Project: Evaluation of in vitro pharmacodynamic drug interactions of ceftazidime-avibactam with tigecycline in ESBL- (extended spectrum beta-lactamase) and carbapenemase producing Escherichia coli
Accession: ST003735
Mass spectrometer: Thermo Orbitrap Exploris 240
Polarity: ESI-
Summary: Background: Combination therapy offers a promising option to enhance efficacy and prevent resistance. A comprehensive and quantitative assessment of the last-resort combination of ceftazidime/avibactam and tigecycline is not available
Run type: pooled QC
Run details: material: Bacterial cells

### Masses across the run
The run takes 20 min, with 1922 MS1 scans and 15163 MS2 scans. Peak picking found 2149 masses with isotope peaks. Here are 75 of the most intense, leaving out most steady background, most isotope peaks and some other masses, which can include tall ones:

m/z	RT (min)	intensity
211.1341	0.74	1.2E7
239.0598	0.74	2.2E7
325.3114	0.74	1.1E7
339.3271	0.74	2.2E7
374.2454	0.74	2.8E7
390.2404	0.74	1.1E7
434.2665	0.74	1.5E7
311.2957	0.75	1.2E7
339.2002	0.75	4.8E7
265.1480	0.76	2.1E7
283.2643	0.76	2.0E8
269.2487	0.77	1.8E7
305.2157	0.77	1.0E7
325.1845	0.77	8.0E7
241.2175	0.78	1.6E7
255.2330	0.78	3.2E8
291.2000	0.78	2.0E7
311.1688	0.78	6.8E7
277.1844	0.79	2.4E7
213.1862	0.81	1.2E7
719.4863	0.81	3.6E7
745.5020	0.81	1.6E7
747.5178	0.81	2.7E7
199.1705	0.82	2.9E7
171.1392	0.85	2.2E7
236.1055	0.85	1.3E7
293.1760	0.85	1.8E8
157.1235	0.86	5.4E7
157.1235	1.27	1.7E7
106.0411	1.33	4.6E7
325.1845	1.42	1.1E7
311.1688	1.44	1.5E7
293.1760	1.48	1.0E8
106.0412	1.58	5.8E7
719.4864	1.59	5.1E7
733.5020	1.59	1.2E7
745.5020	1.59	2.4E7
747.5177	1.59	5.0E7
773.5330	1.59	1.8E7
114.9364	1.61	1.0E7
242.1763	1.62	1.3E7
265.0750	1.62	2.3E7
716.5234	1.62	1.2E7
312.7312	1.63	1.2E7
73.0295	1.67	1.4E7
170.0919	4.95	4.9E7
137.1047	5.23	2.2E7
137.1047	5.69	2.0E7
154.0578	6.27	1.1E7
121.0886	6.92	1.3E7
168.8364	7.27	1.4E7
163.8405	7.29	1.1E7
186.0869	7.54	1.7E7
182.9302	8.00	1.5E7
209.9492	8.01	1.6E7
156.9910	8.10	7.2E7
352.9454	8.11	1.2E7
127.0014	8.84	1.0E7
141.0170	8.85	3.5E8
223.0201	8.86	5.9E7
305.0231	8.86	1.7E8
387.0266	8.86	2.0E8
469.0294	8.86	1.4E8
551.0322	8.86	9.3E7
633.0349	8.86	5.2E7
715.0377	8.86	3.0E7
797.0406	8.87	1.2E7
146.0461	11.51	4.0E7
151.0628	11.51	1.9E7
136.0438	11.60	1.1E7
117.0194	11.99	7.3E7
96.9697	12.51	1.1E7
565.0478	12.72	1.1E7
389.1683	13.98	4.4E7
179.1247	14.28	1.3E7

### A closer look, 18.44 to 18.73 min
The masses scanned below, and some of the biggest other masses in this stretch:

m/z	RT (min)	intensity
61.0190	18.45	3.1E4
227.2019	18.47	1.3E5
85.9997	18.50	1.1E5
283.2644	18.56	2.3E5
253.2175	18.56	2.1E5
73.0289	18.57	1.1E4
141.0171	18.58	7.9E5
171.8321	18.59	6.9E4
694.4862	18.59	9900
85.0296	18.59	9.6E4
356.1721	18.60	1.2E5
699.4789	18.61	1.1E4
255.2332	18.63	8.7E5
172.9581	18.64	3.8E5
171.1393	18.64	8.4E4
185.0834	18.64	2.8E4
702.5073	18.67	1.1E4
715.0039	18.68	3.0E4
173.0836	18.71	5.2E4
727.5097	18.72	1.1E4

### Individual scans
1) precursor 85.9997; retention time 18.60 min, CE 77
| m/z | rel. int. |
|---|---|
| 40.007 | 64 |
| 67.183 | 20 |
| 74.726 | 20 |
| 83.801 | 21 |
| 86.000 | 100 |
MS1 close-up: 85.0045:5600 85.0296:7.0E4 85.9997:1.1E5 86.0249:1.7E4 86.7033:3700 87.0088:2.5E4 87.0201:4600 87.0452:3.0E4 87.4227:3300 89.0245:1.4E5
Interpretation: Composition CN3O2-; not identified further. A better scan would help confirm this.

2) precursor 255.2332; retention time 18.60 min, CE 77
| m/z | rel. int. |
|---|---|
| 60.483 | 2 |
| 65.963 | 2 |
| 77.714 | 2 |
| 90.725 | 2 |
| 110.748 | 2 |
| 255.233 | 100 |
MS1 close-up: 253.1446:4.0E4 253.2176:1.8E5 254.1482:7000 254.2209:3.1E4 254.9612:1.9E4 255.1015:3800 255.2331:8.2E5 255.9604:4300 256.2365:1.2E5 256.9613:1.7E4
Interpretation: Ion formula probably C16H31O2-. A better scan would help confirm this.

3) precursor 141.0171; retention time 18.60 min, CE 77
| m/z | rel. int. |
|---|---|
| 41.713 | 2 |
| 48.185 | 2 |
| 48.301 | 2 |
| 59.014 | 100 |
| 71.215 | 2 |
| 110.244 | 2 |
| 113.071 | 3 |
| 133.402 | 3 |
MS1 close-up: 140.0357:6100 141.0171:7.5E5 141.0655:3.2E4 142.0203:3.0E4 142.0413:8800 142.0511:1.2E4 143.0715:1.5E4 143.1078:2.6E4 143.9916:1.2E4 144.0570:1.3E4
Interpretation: Ion formula probably C4H6NaO4-. This ion alone may not settle the call. (p = 0.71).
Assigned peaks:
59.014: C2H3O2- (C2H3NaO2 lost)

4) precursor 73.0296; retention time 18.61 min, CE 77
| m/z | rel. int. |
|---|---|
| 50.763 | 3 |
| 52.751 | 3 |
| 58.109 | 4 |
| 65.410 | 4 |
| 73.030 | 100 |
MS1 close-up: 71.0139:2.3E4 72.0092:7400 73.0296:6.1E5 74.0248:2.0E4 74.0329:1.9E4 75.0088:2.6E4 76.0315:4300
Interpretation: Composition C3H5O2-; not identified further. A better scan would help confirm this.

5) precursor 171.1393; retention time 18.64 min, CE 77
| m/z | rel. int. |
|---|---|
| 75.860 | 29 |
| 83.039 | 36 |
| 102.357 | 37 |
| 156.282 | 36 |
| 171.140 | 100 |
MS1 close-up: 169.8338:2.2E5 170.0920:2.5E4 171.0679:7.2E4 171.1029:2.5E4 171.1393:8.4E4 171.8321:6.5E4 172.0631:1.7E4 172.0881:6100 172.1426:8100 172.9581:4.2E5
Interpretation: Ion formula probably C10H19O2-. A better scan would help confirm this. The spectrum may be mixed.

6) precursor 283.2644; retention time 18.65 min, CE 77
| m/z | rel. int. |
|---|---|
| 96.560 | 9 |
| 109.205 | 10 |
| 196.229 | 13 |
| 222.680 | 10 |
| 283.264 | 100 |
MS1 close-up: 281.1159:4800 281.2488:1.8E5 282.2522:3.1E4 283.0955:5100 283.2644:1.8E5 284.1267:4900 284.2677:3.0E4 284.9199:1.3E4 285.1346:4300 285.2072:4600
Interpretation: Ion formula probably C18H35O2-. A better scan would help confirm this.

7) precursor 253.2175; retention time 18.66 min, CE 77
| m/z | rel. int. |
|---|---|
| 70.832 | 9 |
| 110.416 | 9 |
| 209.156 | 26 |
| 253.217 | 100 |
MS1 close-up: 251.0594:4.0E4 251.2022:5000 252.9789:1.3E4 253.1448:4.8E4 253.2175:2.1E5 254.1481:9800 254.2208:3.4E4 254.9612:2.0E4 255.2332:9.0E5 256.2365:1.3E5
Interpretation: Likely formula C16H30O2 ([M-H]-, ion C16H29O2-). A better scan would help confirm this. (p = 0.73).
Assigned peaks:
253.217: C16H29O2- precursor
209.156: C13H21O2- (C3H8 lost)

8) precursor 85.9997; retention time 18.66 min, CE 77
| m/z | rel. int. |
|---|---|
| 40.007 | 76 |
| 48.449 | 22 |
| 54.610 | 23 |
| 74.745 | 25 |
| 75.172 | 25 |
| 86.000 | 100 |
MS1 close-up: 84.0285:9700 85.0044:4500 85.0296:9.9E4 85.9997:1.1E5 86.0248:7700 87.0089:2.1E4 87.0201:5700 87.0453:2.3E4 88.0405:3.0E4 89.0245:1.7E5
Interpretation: Composition CN3O2-; not identified further. A better scan would help confirm this.

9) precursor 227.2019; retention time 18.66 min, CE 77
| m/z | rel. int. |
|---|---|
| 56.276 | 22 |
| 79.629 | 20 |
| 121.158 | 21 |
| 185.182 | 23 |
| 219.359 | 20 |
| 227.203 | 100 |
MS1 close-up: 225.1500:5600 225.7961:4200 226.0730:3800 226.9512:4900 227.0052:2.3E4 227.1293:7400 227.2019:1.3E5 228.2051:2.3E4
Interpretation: Composition C14H27O2-; not identified further. A better scan would help confirm this. Much of the strong signal is not assigned to this ion.

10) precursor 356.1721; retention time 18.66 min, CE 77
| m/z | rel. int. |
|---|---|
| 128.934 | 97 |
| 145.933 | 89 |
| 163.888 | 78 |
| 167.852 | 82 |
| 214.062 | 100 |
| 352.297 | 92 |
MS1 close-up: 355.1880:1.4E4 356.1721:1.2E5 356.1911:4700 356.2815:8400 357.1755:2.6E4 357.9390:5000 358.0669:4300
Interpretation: Ion formula probably C17H26NO7-. A better scan would help confirm this. Much of the strong signal is not assigned to this ion.

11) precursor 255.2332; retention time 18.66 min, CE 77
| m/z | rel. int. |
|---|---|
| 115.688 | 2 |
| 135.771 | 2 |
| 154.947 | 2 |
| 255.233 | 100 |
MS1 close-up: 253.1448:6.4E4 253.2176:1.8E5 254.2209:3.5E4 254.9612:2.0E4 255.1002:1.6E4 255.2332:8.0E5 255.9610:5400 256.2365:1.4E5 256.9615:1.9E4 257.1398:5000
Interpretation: Composition C16H31O2-; not identified further. A better scan would help confirm this.

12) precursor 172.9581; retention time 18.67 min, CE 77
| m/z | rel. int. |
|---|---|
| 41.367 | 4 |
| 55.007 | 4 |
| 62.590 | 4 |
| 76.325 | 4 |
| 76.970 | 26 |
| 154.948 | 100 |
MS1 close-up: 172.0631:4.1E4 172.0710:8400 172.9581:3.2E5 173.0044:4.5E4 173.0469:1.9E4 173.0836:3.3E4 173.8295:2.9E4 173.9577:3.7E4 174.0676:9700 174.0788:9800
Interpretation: Ion formula probably C2H5O5S2-. A better scan would help confirm this. (p = 0.87).
Assigned peaks:
154.948: C2H3O4S2- (H2O lost)
76.970: CHO2S- (CH4O3S lost)

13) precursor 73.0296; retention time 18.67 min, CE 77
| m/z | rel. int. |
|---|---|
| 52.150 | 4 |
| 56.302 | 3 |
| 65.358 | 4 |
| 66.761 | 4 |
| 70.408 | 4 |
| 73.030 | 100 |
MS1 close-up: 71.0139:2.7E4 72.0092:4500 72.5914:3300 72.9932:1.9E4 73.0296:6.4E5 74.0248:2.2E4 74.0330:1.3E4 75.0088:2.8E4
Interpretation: Composition C3H5O2-; not identified further. A better scan would help confirm this.

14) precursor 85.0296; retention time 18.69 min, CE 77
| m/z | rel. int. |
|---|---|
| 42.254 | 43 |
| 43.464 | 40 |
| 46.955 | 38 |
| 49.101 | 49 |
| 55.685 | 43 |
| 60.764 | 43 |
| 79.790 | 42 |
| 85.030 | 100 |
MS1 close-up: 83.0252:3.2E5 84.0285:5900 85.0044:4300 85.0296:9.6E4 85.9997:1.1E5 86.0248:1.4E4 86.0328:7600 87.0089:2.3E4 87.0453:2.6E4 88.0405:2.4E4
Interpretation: Composition C4H5O2-; not identified further. A better scan would help confirm this. Much of the strong signal is not assigned to this ion.

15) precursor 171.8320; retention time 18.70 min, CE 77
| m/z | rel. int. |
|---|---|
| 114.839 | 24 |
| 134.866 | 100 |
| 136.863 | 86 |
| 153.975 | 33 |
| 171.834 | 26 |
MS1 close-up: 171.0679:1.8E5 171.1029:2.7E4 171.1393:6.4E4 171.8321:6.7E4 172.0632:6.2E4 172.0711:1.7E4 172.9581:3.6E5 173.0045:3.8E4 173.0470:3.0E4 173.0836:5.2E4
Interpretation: Reads as inorganic or metal-containing ion. (p = 0.65) The spectrum may be mixed.

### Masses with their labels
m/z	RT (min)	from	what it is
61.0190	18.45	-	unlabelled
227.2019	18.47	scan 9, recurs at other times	probably C14H27O2- (the spectrum may be mixed) (perhaps background, or a peak's tail)
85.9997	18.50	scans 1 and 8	probably CN3O2-
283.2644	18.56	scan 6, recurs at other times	tentatively C18H35O2- (perhaps background, or a peak's tail)
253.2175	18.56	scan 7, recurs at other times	probably C16H30O2 [M-H]- (perhaps background, or a peak's tail)
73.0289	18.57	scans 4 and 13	probably C3H5O2-
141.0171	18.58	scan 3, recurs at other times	tentatively C4H6NaO4- (perhaps background, or a peak's tail)
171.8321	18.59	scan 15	probably an inorganic or metal-containing ion
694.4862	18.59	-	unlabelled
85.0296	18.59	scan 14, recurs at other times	probably C4H5O2- (the spectrum may be mixed) (perhaps background, or a peak's tail)
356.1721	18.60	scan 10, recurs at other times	tentatively C17H26NO7- (the spectrum may be mixed) (perhaps background, or a peak's tail)
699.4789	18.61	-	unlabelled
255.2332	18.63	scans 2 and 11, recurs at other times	tentatively C16H31O2- (perhaps background, or a peak's tail)
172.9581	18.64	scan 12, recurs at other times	tentatively C2H5O5S2- (perhaps background, or a peak's tail)
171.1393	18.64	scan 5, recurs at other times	tentatively C10H19O2- (the spectrum may be mixed) (perhaps background, or a peak's tail)
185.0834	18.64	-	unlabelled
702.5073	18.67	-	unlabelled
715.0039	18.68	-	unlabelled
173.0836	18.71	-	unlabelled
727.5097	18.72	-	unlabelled